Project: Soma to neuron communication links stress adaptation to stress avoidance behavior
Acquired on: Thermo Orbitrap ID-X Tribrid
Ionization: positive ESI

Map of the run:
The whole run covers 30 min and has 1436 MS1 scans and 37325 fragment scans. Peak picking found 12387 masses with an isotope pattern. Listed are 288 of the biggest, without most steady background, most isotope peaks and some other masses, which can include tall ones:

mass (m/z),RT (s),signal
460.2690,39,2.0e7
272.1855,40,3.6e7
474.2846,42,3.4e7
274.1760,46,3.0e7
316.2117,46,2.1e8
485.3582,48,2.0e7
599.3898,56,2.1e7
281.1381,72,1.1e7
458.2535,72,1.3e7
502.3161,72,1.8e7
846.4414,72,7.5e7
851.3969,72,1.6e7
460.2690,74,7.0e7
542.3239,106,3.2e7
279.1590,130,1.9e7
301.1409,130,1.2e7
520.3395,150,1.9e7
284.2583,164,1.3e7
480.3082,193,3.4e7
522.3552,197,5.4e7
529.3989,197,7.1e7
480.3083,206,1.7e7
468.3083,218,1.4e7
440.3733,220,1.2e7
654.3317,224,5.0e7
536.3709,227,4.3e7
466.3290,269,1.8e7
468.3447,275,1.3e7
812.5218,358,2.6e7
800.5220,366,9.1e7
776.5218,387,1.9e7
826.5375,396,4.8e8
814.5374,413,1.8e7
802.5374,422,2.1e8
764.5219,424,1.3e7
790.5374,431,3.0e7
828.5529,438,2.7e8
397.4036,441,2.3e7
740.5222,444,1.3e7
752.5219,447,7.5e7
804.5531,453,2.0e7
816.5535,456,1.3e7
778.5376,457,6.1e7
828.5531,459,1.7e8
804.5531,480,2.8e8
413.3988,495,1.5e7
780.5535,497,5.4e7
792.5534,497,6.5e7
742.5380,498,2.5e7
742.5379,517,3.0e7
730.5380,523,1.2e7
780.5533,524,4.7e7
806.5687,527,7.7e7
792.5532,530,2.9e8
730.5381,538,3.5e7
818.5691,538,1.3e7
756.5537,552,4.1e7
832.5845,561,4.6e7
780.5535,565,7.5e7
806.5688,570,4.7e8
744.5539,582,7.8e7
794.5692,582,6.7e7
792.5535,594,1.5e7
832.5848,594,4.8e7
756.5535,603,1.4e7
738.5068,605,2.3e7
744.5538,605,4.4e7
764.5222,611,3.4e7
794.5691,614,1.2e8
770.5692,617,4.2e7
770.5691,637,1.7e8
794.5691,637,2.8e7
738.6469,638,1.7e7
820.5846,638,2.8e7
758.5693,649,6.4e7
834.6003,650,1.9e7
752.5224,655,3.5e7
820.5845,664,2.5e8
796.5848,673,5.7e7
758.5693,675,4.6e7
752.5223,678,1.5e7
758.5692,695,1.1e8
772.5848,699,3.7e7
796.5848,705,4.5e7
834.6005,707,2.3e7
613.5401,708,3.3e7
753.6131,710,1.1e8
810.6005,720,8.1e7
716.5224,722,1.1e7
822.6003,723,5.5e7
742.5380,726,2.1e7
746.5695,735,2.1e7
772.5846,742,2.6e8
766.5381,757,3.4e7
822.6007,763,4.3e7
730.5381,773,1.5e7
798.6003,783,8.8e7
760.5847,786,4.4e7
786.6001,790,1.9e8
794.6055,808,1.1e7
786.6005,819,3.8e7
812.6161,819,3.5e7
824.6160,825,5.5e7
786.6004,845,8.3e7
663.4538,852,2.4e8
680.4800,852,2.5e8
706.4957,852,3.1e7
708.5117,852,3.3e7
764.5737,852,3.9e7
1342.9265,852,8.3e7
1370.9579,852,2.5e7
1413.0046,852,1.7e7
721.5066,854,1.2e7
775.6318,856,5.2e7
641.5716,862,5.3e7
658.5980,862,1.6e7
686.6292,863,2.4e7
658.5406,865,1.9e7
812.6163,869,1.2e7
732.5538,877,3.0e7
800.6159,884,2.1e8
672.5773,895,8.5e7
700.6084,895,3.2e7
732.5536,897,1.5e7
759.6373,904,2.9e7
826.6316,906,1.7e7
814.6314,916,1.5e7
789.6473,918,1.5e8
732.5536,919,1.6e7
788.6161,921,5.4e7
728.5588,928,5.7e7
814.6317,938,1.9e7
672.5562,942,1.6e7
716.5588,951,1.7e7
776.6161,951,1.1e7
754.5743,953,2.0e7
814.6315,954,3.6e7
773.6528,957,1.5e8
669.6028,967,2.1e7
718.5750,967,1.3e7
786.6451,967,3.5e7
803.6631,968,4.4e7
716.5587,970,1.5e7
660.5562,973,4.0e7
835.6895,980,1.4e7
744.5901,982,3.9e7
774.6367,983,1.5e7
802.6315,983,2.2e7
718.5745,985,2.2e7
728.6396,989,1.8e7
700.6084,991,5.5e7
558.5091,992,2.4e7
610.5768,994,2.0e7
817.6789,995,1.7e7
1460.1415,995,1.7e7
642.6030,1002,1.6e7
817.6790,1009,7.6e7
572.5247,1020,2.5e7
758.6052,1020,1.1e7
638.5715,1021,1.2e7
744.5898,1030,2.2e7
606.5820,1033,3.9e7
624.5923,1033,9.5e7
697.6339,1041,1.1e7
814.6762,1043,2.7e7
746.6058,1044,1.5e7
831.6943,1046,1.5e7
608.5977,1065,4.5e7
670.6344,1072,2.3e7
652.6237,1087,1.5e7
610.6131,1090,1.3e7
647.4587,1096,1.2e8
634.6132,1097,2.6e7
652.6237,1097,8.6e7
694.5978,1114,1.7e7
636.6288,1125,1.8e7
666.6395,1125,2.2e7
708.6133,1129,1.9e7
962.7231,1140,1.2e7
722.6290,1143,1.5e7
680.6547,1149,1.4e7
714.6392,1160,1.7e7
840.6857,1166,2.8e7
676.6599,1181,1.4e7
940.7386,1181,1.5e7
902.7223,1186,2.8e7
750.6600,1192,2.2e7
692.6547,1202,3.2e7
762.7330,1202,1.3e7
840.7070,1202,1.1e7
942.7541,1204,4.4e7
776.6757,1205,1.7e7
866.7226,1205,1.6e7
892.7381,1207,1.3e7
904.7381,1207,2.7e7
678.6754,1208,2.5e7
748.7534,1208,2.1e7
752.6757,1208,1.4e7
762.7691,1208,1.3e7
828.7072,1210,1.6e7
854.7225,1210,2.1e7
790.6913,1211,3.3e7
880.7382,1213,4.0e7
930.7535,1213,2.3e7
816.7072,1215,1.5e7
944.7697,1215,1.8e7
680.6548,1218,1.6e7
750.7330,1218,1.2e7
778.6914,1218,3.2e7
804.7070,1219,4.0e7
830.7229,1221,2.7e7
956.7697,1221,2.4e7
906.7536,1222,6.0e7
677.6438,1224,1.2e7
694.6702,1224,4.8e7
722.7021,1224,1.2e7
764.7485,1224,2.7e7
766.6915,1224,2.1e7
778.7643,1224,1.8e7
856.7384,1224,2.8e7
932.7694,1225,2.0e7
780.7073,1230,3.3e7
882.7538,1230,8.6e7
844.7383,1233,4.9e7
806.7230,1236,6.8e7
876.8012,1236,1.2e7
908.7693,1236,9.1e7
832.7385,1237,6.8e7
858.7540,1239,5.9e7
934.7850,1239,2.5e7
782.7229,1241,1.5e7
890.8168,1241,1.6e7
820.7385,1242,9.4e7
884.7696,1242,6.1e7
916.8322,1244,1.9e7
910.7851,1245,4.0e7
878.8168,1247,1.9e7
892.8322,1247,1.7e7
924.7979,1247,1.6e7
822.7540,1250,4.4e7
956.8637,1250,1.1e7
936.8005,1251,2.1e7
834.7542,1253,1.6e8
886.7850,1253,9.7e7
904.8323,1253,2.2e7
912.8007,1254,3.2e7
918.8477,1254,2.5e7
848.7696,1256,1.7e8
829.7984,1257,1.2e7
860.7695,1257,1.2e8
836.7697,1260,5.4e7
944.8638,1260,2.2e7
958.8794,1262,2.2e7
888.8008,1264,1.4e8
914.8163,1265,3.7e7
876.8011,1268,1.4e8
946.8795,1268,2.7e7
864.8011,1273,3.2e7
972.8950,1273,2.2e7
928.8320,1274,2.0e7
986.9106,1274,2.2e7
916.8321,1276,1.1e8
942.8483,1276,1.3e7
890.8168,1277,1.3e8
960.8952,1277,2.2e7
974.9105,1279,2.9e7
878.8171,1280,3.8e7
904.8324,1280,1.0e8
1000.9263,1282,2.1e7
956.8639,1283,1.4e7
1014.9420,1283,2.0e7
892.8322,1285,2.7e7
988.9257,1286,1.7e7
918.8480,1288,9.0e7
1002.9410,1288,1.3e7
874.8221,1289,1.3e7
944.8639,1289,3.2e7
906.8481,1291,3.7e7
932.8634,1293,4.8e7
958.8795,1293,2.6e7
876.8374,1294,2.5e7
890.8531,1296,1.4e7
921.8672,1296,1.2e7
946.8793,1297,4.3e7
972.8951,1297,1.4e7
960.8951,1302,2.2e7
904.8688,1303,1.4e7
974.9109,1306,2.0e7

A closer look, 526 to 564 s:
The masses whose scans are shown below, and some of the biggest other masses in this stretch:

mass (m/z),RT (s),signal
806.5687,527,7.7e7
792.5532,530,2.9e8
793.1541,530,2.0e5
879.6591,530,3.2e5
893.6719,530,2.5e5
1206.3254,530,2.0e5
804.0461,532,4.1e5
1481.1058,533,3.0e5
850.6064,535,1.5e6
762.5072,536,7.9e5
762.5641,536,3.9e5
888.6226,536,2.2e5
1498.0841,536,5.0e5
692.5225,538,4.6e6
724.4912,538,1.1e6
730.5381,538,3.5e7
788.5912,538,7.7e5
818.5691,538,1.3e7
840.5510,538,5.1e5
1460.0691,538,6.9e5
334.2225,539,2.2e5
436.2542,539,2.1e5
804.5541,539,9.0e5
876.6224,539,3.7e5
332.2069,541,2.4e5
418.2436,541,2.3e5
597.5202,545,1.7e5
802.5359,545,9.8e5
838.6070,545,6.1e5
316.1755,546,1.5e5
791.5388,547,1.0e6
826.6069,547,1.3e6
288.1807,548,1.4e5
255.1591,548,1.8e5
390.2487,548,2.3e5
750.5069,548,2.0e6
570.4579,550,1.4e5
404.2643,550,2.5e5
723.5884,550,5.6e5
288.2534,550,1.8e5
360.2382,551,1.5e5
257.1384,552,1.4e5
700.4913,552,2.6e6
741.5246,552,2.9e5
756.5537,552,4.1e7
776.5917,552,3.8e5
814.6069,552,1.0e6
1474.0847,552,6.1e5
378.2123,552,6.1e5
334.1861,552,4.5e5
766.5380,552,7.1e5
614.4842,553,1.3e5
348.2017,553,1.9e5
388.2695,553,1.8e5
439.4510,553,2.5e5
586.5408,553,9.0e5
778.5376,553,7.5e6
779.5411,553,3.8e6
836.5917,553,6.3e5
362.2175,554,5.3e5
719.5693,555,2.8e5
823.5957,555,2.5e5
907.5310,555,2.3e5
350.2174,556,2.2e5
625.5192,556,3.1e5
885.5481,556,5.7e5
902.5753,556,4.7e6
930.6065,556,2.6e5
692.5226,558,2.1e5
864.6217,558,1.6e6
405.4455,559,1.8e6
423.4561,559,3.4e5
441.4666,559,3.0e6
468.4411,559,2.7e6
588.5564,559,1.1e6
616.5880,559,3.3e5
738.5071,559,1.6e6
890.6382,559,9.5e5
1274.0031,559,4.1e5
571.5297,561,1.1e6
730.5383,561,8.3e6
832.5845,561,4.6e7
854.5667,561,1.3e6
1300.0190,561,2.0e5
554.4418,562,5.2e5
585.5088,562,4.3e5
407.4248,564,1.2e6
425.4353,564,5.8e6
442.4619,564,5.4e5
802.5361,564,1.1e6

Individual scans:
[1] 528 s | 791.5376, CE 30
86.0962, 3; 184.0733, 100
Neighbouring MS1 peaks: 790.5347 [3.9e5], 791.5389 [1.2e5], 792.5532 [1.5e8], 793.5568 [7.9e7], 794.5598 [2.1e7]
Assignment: Ion formula probably C43H78NNaO8P+. The selected precursor is its M+1 isotope peak. The spectrum may be mixed.

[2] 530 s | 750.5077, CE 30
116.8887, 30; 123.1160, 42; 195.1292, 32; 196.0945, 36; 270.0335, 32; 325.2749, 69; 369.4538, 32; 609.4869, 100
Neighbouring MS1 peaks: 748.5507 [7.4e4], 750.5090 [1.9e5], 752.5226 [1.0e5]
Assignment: PE 37:6, C42H72NO8P, [M+H]+; phosphatidylethanolamine by its class-specific fragments.
Annotated peaks:
  609.4869: C40H65O4+ (loss of C2H8NO4P)
  325.2749: C23H35N+•
  123.1160: C9H15+

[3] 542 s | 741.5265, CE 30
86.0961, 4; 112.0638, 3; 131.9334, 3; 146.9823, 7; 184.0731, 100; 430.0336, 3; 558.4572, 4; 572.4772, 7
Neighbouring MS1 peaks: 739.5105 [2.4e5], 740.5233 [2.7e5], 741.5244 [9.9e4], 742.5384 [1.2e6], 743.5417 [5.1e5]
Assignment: Ion formula probably C41H75NO8P+.

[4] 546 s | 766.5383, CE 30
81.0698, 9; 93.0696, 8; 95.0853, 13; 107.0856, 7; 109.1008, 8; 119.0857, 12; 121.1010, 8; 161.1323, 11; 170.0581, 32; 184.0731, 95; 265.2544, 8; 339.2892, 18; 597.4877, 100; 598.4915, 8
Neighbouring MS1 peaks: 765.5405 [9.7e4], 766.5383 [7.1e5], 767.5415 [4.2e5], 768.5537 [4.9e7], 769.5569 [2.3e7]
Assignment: Composition C43H77NO8P+; not identified further.
Annotated peaks:
  597.4877: C39H65O4+ (loss of C4H12NO4P)
  339.2892: C21H39O3+
  184.0731: C5H15NO4P+
  170.0581: C4H13NO4P+
  161.1323: C12H17+
  121.1010: C9H13+
  119.0857: C9H11+
  109.1008: C8H13+
  107.0856: C8H11+
  95.0853: C7H11+
  93.0696: C7H9+
  81.0698: C6H9+

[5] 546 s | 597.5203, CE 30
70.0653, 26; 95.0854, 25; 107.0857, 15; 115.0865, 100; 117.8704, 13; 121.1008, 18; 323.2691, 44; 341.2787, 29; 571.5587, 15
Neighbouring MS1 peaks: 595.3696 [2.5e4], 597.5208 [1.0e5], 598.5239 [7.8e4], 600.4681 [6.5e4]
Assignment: Ion formula probably C35H69N2O5+. Likely class: Carboxylic acids and derivatives.
Annotated peaks:
  341.2787: C19H37N2O3+
  323.2691: C19H35N2O2+
  121.1008: C9H13+
  115.0865: C5H11N2O+
  107.0857: C8H11+
  95.0854: C7H11+
  70.0653: C4H8N+

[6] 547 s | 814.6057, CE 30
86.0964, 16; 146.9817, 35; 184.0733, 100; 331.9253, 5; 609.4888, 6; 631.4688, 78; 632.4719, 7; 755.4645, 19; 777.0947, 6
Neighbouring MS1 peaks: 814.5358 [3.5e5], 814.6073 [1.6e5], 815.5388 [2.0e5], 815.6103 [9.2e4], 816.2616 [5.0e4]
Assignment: Ion formula probably C44H85N3O8P+. Another ion of the same compound would help confirm this. The spectrum may be mixed.
Annotated peaks:
  631.4688: C35H68O7P+ (loss of C9H17N3O)
  184.0733: C5H15NO4P+
  86.0964: C5H12N+

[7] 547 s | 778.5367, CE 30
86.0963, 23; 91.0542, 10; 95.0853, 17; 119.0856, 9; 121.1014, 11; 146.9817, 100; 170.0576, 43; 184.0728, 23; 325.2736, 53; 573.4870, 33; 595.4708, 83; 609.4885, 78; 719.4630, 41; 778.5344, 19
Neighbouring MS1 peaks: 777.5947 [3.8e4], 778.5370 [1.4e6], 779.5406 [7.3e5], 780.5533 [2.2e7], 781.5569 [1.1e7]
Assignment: Ion C42H78NNaO8P+, likely [M+Na]+ of C42H78NO8P; structure open. Likely class: Glycerophospholipids. A better scan would help confirm this.
Annotated peaks:
  778.5344: precursor
  719.4630: C39H69NaO8P+ (loss of C3H9N)
  595.4708: C39H63O4+
  573.4870: C37H65O4+
  325.2736: C20H37O3+
  146.9817: C2H5NaO4P+
  121.1014: C9H13+
  119.0856: C9H11+
  95.0853: C7H11+
  91.0542: C7H7+
  86.0963: C5H12N+

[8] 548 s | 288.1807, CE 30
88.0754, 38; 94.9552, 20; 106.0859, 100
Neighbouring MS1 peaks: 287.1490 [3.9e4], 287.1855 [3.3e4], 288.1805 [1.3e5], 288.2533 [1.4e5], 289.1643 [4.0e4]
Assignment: Ion formula probably C14H26NO5+. The spectrum may be mixed.
Annotated peaks:
  106.0859: C4H12NO2+ (loss of C10H14O3)
  88.0754: C4H10NO+

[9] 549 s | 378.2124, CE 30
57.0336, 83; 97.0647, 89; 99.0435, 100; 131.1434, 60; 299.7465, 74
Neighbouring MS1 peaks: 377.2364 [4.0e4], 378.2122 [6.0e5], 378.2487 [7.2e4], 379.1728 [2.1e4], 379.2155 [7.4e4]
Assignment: Ion C17H32NO8+, likely [M+NH4]+ of C17H28O8; structure open. A better scan would help confirm this.
Annotated peaks:
  131.1434: C8H19O+
  99.0435: C5H7O2+
  97.0647: C6H9O+
  57.0336: C3H5O+
Ranked candidates for C17H28O8 [M+NH4]+:
  C(OCC(COCC1CO1)(COCC1CO1)COCC1CO1)C1CO1 (0.34)
  CCC(=O)OCC(COC(=O)CC)(COC(=O)CC)COC(=O)CC (0.05)
  other (0.61)

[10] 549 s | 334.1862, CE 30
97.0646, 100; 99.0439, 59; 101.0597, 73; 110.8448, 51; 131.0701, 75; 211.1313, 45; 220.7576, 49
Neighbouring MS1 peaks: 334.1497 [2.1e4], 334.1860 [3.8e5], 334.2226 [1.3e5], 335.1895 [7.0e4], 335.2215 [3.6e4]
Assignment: Ion C15H28NO7+, likely [M+NH4]+ of C15H24O7; structure open. A better scan would help confirm this.
Annotated peaks:
  131.0701: C6H11O3+
  101.0597: C5H9O2+
  99.0439: C5H7O2+
  97.0646: C6H9O+

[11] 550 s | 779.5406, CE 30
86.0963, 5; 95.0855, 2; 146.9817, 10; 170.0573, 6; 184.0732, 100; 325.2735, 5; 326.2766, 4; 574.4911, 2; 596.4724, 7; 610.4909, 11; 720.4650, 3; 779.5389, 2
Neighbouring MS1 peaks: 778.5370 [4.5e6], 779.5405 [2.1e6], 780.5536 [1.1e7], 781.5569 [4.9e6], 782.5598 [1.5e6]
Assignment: Ion formula probably C42H78NNaO8P+. The selected precursor is its M+1 isotope peak.

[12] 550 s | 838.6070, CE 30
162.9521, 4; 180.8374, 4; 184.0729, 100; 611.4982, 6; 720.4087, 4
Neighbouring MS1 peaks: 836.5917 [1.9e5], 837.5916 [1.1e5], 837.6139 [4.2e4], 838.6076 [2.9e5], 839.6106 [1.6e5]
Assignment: Ion formula probably C46H85N3O8P+. Another ion of the same compound would help confirm this.
Annotated peaks:
  184.0729: C5H15NO4P+

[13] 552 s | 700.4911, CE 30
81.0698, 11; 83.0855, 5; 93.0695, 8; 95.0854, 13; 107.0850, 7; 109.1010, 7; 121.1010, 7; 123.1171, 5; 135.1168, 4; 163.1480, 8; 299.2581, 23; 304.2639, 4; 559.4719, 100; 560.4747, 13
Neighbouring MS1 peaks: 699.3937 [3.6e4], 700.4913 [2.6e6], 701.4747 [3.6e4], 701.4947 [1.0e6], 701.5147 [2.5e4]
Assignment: PE 33:3, C38H70NO8P, [M+H]+; phosphatidylethanolamine by its class-specific fragments.
Annotated peaks:
  559.4719: C36H63O4+ (loss of C2H8NO4P)
  304.2639: C20H34NO+
  299.2581: C18H35O3+
  163.1480: C12H19+
  123.1171: C9H15+
  121.1010: C9H13+
  109.1010: C8H13+
  107.0850: C8H11+
  95.0854: C7H11+
  93.0695: C7H9+
  83.0855: C6H11+
  81.0698: C6H9+

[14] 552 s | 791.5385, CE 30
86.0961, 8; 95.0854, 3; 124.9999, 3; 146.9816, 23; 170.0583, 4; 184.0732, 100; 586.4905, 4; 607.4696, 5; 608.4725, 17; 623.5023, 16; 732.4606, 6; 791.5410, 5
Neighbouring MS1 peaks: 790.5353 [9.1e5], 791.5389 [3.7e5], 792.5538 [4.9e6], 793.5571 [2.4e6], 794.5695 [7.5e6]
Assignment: Ion formula probably C43H78NNaO8P+. Likely class: Glycerophospholipids. The selected precursor is its M+1 isotope peak.

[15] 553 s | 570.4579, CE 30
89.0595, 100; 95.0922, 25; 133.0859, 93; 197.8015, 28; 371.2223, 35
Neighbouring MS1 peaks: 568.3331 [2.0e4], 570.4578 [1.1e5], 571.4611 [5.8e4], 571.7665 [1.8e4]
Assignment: Ion C29H64NO9+, likely [M+NH4]+ of C29H60O9; structure open. A better scan would help confirm this.
Annotated peaks:
  133.0859: C6H13O3+
  89.0595: C4H9O2+
Ranked candidates for C29H60O9 [M+NH4]+:
  CCCCCCCCCCCCCOCCOCCOCCOCCOCCOCCOCCOCCO (0.29)
  CC(C)CCCCCCCCCCOCCOCCOCCOCCOCCOCCOCCOCCO (0.04)
  CCCCCCCCCCCCOCC(C)OCCOCCOCCOCCOCCOCCOCCO (0.03)
  other (0.64)

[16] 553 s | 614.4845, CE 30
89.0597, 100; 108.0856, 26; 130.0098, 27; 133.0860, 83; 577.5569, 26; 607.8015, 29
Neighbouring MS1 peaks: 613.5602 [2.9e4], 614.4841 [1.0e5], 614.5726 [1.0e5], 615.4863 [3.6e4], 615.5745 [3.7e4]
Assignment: [M+NH4]+ of C31H64O10; a weak lead is CCCCCCCCCCCCCOCCOCCOCCOCCOCCOCCOCCOCCOCCO or something close to it. A better scan would help confirm this. The spectrum may be mixed.
Annotated peaks:
  133.0860: C6H13O3+
  89.0597: C4H9O2+
Ranked candidates for C31H64O10 [M+NH4]+:
  CCCCCCCCCCCCCOCCOCCOCCOCCOCCOCCOCCOCCOCCO (0.20)
  other (0.80)

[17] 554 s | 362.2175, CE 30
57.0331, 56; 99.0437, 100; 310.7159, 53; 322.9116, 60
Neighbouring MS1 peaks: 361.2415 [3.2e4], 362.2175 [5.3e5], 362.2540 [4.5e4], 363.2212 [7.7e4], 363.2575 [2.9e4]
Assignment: Ion formula probably C17H32NO7+. A better scan would help confirm this.
Annotated peaks:
  99.0437: C5H7O2+
  57.0331: C3H5O+
Ranked candidates for C17H28O7 [M+NH4]+:
  [6-oxo-6-(2-prop-2-enoyloxyethoxy)hexyl] 6-hydroxyhexanoate, C=CC(=O)OCCOC(=O)CCCCCOC(=O)CCCCCO (0.23)
  other (0.77)

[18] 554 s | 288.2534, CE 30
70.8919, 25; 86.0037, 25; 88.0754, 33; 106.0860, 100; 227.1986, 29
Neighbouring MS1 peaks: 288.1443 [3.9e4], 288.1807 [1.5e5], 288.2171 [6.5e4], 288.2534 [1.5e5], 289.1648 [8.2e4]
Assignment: [M+H]+ of C16H33NO3; a weak lead is Lauryl diethanolamide, CCCCCCCCCCCC(=O)N(CCO)CCO or something close to it. Likely class: Fatty Acyls. The spectrum may be mixed.
Annotated peaks:
  106.0860: C4H12NO2+ (loss of C12H22O)
  88.0754: C4H10NO+
Ranked candidates for C16H33NO3 [M+H]+:
  Lauryl diethanolamide, CCCCCCCCCCCC(=O)N(CCO)CCO (0.32)
  other (0.68)

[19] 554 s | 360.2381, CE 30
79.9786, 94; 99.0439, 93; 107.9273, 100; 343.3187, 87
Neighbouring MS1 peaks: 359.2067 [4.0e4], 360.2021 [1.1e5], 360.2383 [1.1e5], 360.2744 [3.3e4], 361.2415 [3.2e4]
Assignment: Composition C18H34NO6+; not identified further. Another ion of the same compound would help confirm this. Much of the strong signal is not assigned to this ion. The spectrum may be mixed.

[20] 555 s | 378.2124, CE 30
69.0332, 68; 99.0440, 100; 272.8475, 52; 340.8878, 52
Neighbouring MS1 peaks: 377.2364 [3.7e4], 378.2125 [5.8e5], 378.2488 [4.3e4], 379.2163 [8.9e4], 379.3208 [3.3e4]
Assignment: Ion C17H32NO8+, likely [M+NH4]+ of C17H28O8; structure open. A better scan would help confirm this.
Annotated peaks:
  99.0440: C5H7O2+
  69.0332: C4H5O+
Ranked candidates for C17H28O8 [M+NH4]+:
  C(OCC(COCC1CO1)(COCC1CO1)COCC1CO1)C1CO1 (0.34)
  CCC(=O)OCC(COC(=O)CC)(COC(=O)CC)COC(=O)CC (0.05)
  other (0.61)

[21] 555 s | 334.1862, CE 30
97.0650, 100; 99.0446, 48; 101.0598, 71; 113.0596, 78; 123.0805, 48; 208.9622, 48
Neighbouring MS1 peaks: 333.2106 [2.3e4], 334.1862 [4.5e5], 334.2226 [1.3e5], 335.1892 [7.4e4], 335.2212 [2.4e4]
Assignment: Ion C15H28NO7+, likely [M+NH4]+ of C15H24O7; structure open.
Annotated peaks:
  123.0805: C8H11O+
  113.0596: C6H9O2+
  101.0598: C5H9O2+
  99.0446: C5H7O2+
  97.0650: C6H9O+

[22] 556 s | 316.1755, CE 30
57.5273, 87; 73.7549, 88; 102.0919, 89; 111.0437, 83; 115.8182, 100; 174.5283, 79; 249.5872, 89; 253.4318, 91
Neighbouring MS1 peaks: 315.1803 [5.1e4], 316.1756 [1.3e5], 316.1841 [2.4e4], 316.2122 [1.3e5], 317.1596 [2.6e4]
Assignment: Ion formula probably C15H26NO6+. Much of the strong signal is not assigned to this ion. The spectrum may be mixed.

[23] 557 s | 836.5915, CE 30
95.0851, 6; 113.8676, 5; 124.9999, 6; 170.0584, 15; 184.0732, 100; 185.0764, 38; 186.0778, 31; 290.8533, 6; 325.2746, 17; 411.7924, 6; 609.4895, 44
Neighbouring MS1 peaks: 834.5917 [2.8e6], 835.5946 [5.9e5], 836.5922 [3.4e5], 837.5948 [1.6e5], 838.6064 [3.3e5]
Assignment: Ion formula probably C44H85NO11P+. The selected precursor is its M+2 isotope peak.

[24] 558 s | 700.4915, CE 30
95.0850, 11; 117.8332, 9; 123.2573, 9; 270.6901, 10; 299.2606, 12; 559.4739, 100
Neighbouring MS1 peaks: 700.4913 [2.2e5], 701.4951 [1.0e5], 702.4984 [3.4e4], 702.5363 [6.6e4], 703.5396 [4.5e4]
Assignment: Composition C38H71NO8P+; not identified further.

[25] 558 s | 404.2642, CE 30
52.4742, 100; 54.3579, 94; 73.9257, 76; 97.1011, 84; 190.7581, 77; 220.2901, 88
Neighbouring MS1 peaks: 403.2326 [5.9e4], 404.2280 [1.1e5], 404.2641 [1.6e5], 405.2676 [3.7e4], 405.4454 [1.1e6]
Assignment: Ion formula probably C20H38NO7+. Another ion of the same compound would help confirm this. Much of the strong signal is not assigned to this ion. The spectrum may be mixed.

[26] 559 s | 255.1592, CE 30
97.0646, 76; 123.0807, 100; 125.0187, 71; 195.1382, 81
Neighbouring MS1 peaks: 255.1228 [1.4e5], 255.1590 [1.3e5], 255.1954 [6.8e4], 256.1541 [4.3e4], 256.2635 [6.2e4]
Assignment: Composition C14H23O4+; not identified further.
Annotated peaks:
  195.1382: C12H19O2+ (loss of C2H4O2)
  123.0807: C8H11O+ (loss of C6H12O3)
  97.0646: C6H9O+ (loss of C8H14O3)

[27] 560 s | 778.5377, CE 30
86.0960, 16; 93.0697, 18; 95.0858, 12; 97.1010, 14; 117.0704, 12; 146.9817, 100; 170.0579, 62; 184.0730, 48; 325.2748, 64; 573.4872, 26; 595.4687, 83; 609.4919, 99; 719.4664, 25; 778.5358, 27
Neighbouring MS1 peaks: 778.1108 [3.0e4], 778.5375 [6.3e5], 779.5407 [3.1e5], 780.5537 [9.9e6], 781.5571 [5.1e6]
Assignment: [M+Na]+ of C42H78NO8P; a weak lead is PE-NMe(16:0/20:3(8Z,11Z,14Z)), CCCCCC=CCC=CCC=CCCCCCCC(=O)OC(COC(=O)CCCCCCCCCCCCCCC)COP(=O)(O)OCCNC or something close to it. Another ion of the same compound would help confirm this.
Annotated peaks:
  778.5358: precursor
  573.4872: C37H65O4+
  325.2748: C23H35N+•
  146.9817: C2H5NaO4P+
  117.0704: C9H9+
  97.1010: C7H13+
  95.0858: C7H11+
  93.0697: C7H9+
  86.0960: C5H12N+

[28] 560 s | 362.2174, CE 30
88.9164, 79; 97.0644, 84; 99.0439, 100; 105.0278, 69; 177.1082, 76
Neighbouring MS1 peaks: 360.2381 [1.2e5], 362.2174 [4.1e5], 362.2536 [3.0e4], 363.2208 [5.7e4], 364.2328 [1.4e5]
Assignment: Ion formula probably C17H32NO7+. A better scan would help confirm this. Much of the strong signal is not assigned to this ion.

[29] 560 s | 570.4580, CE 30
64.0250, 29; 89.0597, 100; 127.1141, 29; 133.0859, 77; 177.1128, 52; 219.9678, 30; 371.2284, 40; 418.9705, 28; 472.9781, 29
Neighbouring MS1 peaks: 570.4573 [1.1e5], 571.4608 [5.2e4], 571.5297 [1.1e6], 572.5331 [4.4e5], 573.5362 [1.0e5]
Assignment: Composition C29H64NO9+; not identified further. A better scan would help confirm this.

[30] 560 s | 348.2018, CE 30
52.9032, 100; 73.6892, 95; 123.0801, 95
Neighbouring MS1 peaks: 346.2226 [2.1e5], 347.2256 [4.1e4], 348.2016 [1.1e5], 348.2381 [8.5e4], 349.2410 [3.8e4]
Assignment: Ion formula probably C16H30NO7+. Another ion of the same compound would help confirm this. Much of the strong signal is not assigned to this ion.

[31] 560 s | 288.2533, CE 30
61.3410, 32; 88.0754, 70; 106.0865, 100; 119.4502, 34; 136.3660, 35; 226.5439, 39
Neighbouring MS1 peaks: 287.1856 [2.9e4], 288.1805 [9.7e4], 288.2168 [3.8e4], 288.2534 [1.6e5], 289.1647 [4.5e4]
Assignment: [M+H]+ of C16H33NO3; probably Lauryl diethanolamide, CCCCCCCCCCCC(=O)N(CCO)CCO or a near isomer.
Annotated peaks:
  106.0865: C4H12NO2+ (loss of C12H22O)
  88.0754: C4H10NO+
Ranked candidates for C16H33NO3 [M+H]+:
  Lauryl diethanolamide, CCCCCCCCCCCC(=O)N(CCO)CCO (0.44)
  other (0.56)

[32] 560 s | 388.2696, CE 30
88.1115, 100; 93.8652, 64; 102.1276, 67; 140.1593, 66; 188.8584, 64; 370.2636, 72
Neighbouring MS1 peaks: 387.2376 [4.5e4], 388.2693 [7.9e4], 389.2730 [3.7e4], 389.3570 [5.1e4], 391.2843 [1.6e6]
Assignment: Ion formula probably C20H38NO6+. Another ion of the same compound would help confirm this.

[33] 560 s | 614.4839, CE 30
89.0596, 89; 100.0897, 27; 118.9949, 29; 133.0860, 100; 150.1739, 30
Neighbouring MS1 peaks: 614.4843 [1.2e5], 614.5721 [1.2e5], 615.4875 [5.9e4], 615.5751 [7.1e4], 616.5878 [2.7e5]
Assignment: Ion C31H68NO10+, likely [M+NH4]+ of C31H64O10; structure open.
Annotated peaks:
  133.0860: C6H13O3+
  89.0596: C4H9O2+
Ranked candidates for C31H64O10 [M+NH4]+:
  CCCCCCCCCCCCCOCCOCCOCCOCCOCCOCCOCCOCCOCCO (0.26)
  other (0.74)

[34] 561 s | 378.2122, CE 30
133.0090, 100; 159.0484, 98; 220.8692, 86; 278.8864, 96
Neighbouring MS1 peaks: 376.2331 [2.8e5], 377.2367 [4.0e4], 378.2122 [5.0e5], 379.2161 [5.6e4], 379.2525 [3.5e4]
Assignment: Composition C17H32NO8+; not identified further. A better scan would help confirm this. Much of the strong signal is not assigned to this ion.

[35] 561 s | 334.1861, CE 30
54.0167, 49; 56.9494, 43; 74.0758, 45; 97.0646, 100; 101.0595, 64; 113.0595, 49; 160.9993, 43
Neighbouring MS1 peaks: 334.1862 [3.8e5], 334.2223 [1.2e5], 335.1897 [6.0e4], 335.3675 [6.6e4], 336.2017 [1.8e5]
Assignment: Ion formula probably C15H28NO7+. A better scan would help confirm this.
Annotated peaks:
  113.0595: C6H9O2+
  101.0595: C5H9O2+
  97.0646: C6H9O+

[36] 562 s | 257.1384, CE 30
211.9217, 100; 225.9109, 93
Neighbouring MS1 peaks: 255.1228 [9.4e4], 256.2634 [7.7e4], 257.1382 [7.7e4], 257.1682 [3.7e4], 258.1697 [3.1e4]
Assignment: Ion formula probably C13H21O5+. Another ion of the same compound would help confirm this.

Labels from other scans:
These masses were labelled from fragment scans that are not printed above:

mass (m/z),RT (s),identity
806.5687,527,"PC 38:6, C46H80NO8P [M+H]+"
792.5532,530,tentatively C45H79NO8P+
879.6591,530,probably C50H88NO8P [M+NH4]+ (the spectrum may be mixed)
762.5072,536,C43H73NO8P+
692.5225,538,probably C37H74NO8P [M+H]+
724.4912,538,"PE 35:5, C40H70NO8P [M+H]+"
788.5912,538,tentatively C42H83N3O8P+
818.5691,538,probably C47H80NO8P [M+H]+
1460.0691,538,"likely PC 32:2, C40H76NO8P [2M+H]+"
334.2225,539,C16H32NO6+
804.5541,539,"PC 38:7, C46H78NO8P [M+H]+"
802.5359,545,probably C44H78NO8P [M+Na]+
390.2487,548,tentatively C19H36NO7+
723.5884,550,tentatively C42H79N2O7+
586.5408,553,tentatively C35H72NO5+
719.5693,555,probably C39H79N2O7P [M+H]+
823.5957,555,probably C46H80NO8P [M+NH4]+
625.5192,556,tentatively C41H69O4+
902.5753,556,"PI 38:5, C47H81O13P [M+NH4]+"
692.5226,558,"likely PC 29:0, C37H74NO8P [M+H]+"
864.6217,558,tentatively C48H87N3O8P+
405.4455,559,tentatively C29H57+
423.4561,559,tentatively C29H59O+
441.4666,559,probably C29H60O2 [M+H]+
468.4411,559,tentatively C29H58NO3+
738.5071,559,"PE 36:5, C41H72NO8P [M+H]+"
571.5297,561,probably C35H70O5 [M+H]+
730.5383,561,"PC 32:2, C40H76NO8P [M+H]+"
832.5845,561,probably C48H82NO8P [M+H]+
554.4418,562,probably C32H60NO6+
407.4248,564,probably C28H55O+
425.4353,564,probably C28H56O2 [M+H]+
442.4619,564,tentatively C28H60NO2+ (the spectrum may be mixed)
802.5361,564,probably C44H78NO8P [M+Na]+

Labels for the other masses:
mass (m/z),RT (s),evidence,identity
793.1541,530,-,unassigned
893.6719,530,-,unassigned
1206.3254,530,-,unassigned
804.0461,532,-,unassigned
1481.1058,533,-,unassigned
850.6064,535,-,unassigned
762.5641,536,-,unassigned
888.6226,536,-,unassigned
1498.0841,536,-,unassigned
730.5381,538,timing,probably [M+H]+ of the molecule that gives 1460.0691 (likely PC 32:2)
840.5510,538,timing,probably [M+Na]+ of the molecule that gives 818.5691 (C47H80NO8P)
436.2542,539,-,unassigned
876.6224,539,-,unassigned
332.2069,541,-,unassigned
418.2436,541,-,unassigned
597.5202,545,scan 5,tentatively C35H69N2O5+
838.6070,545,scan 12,tentatively C46H85N3O8P+
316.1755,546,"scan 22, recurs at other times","tentatively C15H26NO6+ (the spectrum may be mixed) (perhaps background, or a peak's tail)"
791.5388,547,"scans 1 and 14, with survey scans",probably an isotope peak of 790.5354
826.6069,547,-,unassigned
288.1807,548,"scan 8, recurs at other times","tentatively C14H26NO5+ (the spectrum may be mixed) (perhaps background, or a peak's tail)"
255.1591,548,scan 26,C14H23O4+
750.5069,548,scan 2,"PE 37:6, C42H72NO8P [M+H]+"
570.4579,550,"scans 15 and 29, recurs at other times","probably C29H60O9 [M+NH4]+ (perhaps background, or a peak's tail)"
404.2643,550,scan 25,tentatively C20H38NO7+ (the spectrum may be mixed)
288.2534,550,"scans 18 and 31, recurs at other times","likely Lauryl diethanolamide or an isomer, C16H33NO3 [M+H]+, usually a lab contaminant (perhaps background, or a peak's tail)"
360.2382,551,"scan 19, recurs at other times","probably C18H34NO6+ (the spectrum may be mixed) (perhaps background, or a peak's tail)"
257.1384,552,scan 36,tentatively C13H21O5+
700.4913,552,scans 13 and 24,"PE 33:3, C38H70NO8P [M+H]+"
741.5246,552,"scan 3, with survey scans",probably an isotope peak of 740.5213
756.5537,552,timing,"probably [M+H]+ of the molecule that gives 778.5376 (tentatively PE-NMe(16:0/20:3(8Z,11Z,14Z)) or an isomer)"
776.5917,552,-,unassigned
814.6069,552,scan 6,tentatively C44H85N3O8P+ (the spectrum may be mixed)
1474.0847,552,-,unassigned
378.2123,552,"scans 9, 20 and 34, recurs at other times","probably C17H28O8 [M+NH4]+ (perhaps background, or a peak's tail)"
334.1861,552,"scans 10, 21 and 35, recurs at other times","probably C15H24O7 [M+NH4]+ (perhaps background, or a peak's tail)"
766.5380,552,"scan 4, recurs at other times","C43H77NO8P+ (perhaps background, or a peak's tail)"
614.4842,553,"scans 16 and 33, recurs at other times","tentatively CCCCCCCCCCCCCOCCOCCOCCOCCOCCOCCOCCOCCOCCO or an isomer, C31H64O10 [M+NH4]+ (the spectrum may be mixed), usually a lab contaminant (perhaps background, or a peak's tail)"
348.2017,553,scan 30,tentatively C16H30NO7+ (the spectrum may be mixed)
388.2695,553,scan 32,tentatively C20H38NO6+
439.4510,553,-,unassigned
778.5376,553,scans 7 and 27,"tentatively PE-NMe(16:0/20:3(8Z,11Z,14Z)) or an isomer, C42H78NO8P [M+Na]+"
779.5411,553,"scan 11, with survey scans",probably an isotope peak of 778.5376
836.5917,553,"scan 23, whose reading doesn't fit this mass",unassigned
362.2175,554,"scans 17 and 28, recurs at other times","tentatively C17H32NO7+ (perhaps background, or a peak's tail)"
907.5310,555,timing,probably [M+Na]+ of the molecule that gives 902.5753 (PI 38:5)
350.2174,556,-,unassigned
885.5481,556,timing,probably [M+H]+ of the molecule that gives 902.5753 (PI 38:5)
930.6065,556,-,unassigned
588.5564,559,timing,probably [M+NH4]+ of the molecule that gives 571.5297 (C35H70O5)
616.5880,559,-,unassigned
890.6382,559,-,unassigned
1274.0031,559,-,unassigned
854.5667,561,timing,probably [M+Na]+ of the molecule that gives 832.5845 (C48H82NO8P)
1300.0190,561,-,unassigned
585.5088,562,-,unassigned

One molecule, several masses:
- At 538 s, 2 masses probably come from one molecule, likely PC 32:2 (C40H76NO8P): 1460.0691 [2M+H]+ and 730.5381 [M+H]+.
- At 538 s, 2 masses probably come from one molecule, C47H80NO8P: 818.5691 [M+H]+ and 840.5510 [M+Na]+.
- At 553 s, 2 masses probably come from one molecule, tentatively PE-NMe(16:0/20:3(8Z,11Z,14Z)) or an isomer (C42H78NO8P): 778.5376 [M+Na]+ and 756.5537 [M+H]+.
- At 556 s, 3 masses probably come from one molecule, PI 38:5 (C47H81O13P): 902.5753 [M+NH4]+, 885.5481 [M+H]+ and 907.5310 [M+Na]+.
- At 561 s, 2 masses probably come from one molecule, C48H82NO8P: 832.5845 [M+H]+ and 854.5667 [M+Na]+.
- At 561 s, 2 masses probably come from one molecule, C35H70O5: 571.5297 [M+H]+ and 588.5564 [M+NH4]+.